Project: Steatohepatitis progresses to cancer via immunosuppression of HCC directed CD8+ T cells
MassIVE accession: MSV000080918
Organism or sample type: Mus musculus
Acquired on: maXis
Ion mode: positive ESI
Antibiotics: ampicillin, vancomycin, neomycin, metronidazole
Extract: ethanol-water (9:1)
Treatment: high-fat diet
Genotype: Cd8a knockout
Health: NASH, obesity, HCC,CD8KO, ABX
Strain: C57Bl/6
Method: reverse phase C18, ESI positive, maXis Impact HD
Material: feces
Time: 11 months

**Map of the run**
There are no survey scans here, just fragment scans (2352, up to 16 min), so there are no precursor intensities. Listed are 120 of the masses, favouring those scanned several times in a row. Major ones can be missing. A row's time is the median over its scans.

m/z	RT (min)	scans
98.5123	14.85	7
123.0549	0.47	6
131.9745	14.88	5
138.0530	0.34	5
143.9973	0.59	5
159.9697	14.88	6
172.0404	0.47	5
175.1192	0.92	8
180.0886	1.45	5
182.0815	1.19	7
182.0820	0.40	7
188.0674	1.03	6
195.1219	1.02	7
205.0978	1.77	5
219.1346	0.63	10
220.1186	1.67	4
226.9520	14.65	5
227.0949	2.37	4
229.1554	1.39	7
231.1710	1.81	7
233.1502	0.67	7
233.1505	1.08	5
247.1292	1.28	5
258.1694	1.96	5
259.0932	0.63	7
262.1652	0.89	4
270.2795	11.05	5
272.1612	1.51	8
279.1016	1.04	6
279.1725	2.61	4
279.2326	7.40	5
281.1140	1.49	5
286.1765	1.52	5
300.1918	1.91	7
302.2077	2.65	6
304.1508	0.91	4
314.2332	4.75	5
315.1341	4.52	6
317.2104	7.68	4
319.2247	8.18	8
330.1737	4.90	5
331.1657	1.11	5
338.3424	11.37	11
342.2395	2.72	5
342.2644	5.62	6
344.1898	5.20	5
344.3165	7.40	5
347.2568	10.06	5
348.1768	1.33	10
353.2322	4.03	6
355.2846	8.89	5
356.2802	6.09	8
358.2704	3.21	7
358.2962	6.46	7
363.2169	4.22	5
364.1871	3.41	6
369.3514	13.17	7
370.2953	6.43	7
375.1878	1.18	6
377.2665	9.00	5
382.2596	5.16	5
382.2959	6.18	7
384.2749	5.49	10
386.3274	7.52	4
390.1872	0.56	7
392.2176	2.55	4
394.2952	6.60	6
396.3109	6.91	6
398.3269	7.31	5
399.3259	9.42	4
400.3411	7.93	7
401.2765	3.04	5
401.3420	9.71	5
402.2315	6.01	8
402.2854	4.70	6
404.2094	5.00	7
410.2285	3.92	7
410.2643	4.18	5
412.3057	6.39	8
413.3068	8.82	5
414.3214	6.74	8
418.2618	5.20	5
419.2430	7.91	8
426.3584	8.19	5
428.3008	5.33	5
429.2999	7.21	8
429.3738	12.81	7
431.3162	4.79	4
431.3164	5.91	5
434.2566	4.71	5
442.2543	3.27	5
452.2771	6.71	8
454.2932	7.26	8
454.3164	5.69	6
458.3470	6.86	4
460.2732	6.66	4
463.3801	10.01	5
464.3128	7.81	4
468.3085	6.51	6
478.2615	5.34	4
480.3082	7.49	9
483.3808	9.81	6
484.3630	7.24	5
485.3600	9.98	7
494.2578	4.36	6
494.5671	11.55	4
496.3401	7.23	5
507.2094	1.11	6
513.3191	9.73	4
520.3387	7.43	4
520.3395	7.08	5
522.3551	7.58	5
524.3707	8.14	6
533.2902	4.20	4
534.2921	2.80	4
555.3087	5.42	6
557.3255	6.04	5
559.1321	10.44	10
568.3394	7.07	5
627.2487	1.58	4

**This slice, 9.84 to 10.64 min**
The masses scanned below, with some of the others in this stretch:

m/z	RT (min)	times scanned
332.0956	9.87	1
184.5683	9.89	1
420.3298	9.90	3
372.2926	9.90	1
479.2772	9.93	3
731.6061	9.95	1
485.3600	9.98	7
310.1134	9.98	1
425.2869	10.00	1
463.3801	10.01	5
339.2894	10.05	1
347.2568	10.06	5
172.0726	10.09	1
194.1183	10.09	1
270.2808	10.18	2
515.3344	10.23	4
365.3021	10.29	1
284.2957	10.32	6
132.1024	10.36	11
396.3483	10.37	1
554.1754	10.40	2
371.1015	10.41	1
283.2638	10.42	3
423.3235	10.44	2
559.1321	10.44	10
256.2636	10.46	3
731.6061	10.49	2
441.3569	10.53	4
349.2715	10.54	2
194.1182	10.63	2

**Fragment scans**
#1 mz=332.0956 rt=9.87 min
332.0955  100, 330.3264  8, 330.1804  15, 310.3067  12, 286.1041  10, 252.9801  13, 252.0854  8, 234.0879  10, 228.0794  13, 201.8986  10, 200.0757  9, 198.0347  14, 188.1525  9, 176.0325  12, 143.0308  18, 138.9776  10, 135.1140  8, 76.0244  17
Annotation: The ion is C11H19NNaO9+. This scan alone may not settle the call.

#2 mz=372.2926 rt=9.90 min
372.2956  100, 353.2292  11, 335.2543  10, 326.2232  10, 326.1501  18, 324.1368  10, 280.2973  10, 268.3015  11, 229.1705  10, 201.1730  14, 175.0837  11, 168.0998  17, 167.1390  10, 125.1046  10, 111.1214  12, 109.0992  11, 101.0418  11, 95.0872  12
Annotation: The ion is C21H42NO2S+. This scan alone may not settle the call.

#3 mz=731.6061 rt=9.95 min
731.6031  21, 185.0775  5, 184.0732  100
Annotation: Lipid: SM 36:1;O2 (C41H83N2O6P, [M+H]+).
Peak assignments: 731.6031 C41H84N2O6P+ (precursor) | 184.0732 C5H15NO4P+

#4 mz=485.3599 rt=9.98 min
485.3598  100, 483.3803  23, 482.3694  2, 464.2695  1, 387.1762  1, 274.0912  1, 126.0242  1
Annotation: Tentative composition C29H50NaO4+. Another ion of the same compound would help confirm this.

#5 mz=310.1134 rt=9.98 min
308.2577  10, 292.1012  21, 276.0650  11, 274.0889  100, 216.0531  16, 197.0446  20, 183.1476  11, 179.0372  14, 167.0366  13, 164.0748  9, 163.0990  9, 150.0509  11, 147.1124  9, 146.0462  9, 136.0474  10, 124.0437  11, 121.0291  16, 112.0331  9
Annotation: The ion is C11H20NO9+.

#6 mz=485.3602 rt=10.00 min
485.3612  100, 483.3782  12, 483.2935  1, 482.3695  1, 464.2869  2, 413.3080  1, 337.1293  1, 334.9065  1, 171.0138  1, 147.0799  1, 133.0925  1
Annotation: Tentative composition C29H50NaO4+. Another ion of the same compound would help confirm this.

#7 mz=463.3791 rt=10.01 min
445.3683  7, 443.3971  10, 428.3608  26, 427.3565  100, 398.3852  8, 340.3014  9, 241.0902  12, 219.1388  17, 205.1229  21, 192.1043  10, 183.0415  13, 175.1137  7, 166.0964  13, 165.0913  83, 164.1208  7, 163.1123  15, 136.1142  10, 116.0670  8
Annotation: Tentative composition C29H51O4+. (p = 0.85).
Chance of each structure for C29H50O4 [M+H]+: 0.07 CC1=C(C)C(=O)C(CCC(C)(O)CCCC(C)CCCC(C)CCCC(C)(C)O)=C(C)C1=O | 0.06 CC1=C(C)C(=O)C(CCC(C)(O)CCCC(C)CCCC(C)CCCC(C)CO)=C(C)C1=O | 0.87 something else
Peak assignments: 445.3683 C29H49O3+ (H2O lost) | 427.3565 C29H47O2+ (2 H2O lost) | 219.1388 C14H19O2+ | 205.1229 C13H17O2+ | 165.0913 C10H13O2+ | 163.1123 C11H15O+

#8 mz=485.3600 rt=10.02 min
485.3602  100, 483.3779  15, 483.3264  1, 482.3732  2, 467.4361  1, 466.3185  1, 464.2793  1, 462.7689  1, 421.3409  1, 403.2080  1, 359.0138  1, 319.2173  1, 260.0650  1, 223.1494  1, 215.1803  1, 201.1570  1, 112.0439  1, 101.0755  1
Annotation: Tentative composition C31H49O4+. This scan alone may not settle the call.

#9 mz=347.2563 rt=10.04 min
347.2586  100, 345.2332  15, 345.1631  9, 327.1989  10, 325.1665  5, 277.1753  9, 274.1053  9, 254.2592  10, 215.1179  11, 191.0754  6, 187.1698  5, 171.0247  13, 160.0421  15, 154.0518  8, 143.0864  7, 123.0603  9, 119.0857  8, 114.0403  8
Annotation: Tentative composition C20H36NaO3+. This scan alone may not settle the call.

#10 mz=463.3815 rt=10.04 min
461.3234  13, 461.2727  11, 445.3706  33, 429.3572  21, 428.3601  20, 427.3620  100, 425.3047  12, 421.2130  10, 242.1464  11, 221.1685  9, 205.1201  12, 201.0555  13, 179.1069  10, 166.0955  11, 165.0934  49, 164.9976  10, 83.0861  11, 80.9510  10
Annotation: Tentative composition C29H51O4+. This scan alone may not settle the call.

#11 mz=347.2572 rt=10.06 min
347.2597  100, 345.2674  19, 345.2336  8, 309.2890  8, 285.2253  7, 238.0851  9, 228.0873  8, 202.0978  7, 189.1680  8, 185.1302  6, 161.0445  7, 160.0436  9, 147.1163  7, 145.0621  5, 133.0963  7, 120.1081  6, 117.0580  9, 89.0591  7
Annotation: Tentative composition C20H36NaO3+. This scan alone may not settle the call.

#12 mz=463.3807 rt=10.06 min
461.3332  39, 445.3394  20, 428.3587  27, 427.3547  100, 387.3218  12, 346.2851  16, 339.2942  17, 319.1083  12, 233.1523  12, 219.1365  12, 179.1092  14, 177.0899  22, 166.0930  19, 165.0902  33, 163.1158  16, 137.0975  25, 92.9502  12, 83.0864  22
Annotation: The ion is C29H51O4+. This scan alone may not settle the call. (p = 0.90).
Peak assignments: 427.3547 C29H47O2+ (2 H2O lost) | 387.3218 C26H43O2+ (C3H8O2 lost) | 233.1523 C15H21O2+ | 219.1365 C14H19O2+ | 177.0899 C11H13O2+ | 165.0902 C10H13O2+ | 137.0975 C9H13O+ | 83.0864 C6H11+

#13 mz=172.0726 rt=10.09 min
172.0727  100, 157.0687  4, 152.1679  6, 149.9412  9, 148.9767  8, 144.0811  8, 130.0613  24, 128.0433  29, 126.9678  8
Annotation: Tentative composition C6H10N3O3+.

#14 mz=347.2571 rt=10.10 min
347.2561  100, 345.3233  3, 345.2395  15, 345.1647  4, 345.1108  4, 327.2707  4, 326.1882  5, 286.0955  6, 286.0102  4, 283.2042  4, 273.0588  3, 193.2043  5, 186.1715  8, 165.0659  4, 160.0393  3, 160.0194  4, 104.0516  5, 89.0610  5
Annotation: Tentative composition C20H36NaO3+. This scan alone may not settle the call.

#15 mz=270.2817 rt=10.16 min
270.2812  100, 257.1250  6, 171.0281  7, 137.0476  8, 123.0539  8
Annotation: Tentative composition C17H36NO+. This scan alone may not settle the call.

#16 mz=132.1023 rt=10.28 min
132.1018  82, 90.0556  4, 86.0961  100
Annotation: Ion C6H14NO2+, likely [M+H]+ of C6H13NO2; structure open. (p = 0.87). Class: Carboxylic acids and derivatives.
Chance of each structure for C6H13NO2 [M+H]+: 0.34 Isoleucine, CCC(C)C(N)C(=O)O | 0.04 Leucine, CC(C)CC(N)C(=O)O | 0.62 something else
Peak assignments: 132.1018 C6H14NO2+ (precursor) | 90.0556 C3H8NO2+ (C3H6 lost) | 86.0961 C5H12N+ (CH2O2 lost)

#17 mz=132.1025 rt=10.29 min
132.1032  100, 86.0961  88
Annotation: Ion C6H14NO2+, likely [M+H]+ of C6H13NO2; structure open. (p = 0.85). Class: Carboxylic acids and derivatives.
Chance of each structure for C6H13NO2 [M+H]+: 0.34 Leucine, CC(C)CC(N)C(=O)O | 0.04 Isoleucine, CCC(C)C(N)C(=O)O | 0.62 something else
Peak assignments: 132.1032 C6H14NO2+ (precursor) | 86.0961 C5H12N+ (CH2O2 lost)

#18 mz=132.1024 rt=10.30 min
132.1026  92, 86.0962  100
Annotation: [M+H]+ of C6H13NO2; a weak lead is Leucine, CC(C)CC(N)C(=O)O or something close to it. (p = 0.64). Class: Carboxylic acids and derivatives.
Peak assignments: 132.1026 C6H14NO2+ (precursor) | 86.0962 C5H12N+ (CH2O2 lost)

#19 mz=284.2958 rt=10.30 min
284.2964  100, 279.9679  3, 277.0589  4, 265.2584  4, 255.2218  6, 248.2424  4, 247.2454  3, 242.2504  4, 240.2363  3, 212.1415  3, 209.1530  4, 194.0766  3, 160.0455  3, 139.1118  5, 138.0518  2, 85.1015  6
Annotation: Tentative composition C18H38NO+. This scan alone may not settle the call.

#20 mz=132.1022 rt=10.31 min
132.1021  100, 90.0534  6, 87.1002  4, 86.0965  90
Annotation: [M+H]+ of C6H13NO2; probably Leucine, CC(C)CC(N)C(=O)O or a near isomer. (p = 0.72). Class: Carboxylic acids and derivatives.
Peak assignments: 132.1021 C6H14NO2+ (precursor) | 90.0534 C3H8NO2+ (C3H6 lost) | 86.0965 C5H12N+ (CH2O2 lost)

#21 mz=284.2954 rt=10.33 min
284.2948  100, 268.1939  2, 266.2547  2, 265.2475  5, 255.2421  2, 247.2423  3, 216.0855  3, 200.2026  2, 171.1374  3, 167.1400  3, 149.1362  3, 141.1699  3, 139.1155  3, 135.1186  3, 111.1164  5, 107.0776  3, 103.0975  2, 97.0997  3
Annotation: Tentative composition C18H38NO+.

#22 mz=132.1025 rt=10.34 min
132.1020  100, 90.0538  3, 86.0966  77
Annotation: Ion C6H14NO2+, likely [M+H]+ of C6H13NO2; structure open. (p = 0.99). Class: Carboxylic acids and derivatives.
Chance of each structure for C6H13NO2 [M+H]+: 0.07 2-(propylamino)propanoic acid, CCCNC(C)C(=O)O | 0.07 Leucine, CC(C)CC(N)C(=O)O | 0.86 something else
Peak assignments: 132.1020 C6H14NO2+ (precursor) | 90.0538 C3H8NO2+ (C3H6 lost) | 86.0966 C5H12N+ (CH2O2 lost)

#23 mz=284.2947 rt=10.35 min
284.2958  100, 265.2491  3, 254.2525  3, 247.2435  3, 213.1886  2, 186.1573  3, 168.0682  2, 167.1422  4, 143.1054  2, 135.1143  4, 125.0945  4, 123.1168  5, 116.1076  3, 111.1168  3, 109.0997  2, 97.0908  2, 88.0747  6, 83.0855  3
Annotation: Tentative composition C18H38NO+.

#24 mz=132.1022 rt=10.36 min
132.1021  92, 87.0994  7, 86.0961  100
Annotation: [M+H]+ of C6H13NO2; a weak lead is Leucine, CC(C)CC(N)C(=O)O or something close to it. (p = 0.60). Class: Carboxylic acids and derivatives.
Peak assignments: 132.1021 C6H14NO2+ (precursor) | 86.0961 C5H12N+ (CH2O2 lost)

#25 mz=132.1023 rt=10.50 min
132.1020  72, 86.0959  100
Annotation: Ion C6H14NO2+, likely [M+H]+ of C6H13NO2; structure open. (p = 0.99). Class: Carboxylic acids and derivatives.
Chance of each structure for C6H13NO2 [M+H]+: 0.07 2-(propylamino)propanoic acid, CCCNC(C)C(=O)O | 0.07 Leucine, CC(C)CC(N)C(=O)O | 0.86 something else
Peak assignments: 132.1020 C6H14NO2+ (precursor) | 86.0959 C5H12N+ (CH2O2 lost)

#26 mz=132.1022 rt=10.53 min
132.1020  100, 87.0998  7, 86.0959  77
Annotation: Ion C6H14NO2+, likely [M+H]+ of C6H13NO2; structure open. (p = 0.99). Class: Carboxylic acids and derivatives.
Chance of each structure for C6H13NO2 [M+H]+: 0.07 2-(propylamino)propanoic acid, CCCNC(C)C(=O)O | 0.07 Leucine, CC(C)CC(N)C(=O)O | 0.86 something else
Peak assignments: 132.1020 C6H14NO2+ (precursor) | 86.0959 C5H12N+ (CH2O2 lost)

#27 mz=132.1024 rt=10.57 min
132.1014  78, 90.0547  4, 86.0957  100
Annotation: Ion C6H14NO2+, likely [M+H]+ of C6H13NO2; structure open. (p = 0.99).
Chance of each structure for C6H13NO2 [M+H]+: 0.07 2-(propylamino)propanoic acid, CCCNC(C)C(=O)O | 0.07 Leucine, CC(C)CC(N)C(=O)O | 0.86 something else
Peak assignments: 132.1014 C6H14NO2+ (precursor) | 90.0547 C3H8NO2+ (C3H6 lost) | 86.0957 C5H12N+ (CH2O2 lost)

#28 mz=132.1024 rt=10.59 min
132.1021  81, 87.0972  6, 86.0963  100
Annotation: Ion C6H14NO2+, likely [M+H]+ of C6H13NO2; structure open. (p = 0.99). Class: Carboxylic acids and derivatives.
Chance of each structure for C6H13NO2 [M+H]+: 0.07 2-(propylamino)propanoic acid, CCCNC(C)C(=O)O | 0.07 Leucine, CC(C)CC(N)C(=O)O | 0.86 something else
Peak assignments: 132.1021 C6H14NO2+ (precursor) | 86.0963 C5H12N+ (CH2O2 lost)

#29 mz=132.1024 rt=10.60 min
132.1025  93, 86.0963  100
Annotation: Ion C6H14NO2+, likely [M+H]+ of C6H13NO2; structure open. (p = 0.99). Class: Carboxylic acids and derivatives.
Chance of each structure for C6H13NO2 [M+H]+: 0.50 Leucine, CC(C)CC(N)C(=O)O | 0.04 2-(propylamino)propanoic acid, CCCNC(C)C(=O)O | 0.04 2-(propan-2-ylamino)propanoic acid, CC(C)NC(C)C(=O)O | 0.42 something else
Peak assignments: 132.1025 C6H14NO2+ (precursor) | 86.0963 C5H12N+ (CH2O2 lost)

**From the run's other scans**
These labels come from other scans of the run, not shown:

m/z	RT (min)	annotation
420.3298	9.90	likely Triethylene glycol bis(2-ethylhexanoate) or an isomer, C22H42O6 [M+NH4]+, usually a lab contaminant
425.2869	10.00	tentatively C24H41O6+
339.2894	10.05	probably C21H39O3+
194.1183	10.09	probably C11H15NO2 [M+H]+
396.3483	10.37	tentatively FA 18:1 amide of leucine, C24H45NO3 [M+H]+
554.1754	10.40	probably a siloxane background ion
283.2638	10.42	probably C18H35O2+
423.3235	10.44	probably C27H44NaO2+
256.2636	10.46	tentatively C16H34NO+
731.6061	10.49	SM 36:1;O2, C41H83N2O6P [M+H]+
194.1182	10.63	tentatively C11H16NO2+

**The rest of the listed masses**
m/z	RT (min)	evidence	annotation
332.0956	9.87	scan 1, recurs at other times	probably C11H19NNaO9+ (perhaps background, or a peak's tail)
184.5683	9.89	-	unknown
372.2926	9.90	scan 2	probably C21H42NO2S+
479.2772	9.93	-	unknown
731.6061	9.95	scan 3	SM 36:1;O2, C41H83N2O6P [M+H]+
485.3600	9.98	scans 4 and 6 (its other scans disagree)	tentatively C29H50NaO4+
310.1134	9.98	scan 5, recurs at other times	probably C11H20NO9+ (perhaps background, or a peak's tail)
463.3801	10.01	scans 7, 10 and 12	tentatively C29H51O4+
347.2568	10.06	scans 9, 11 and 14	tentatively C20H36NaO3+
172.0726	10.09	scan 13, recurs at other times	tentatively C6H10N3O3+ (perhaps background, or a peak's tail)
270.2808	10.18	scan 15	tentatively C17H36NO+
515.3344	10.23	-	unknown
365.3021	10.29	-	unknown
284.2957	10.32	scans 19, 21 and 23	tentatively C18H38NO+
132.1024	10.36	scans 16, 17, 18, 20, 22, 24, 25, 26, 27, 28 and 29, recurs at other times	likely Leucine or an isomer, C6H13NO2 [M+H]+ (perhaps background, or a peak's tail)
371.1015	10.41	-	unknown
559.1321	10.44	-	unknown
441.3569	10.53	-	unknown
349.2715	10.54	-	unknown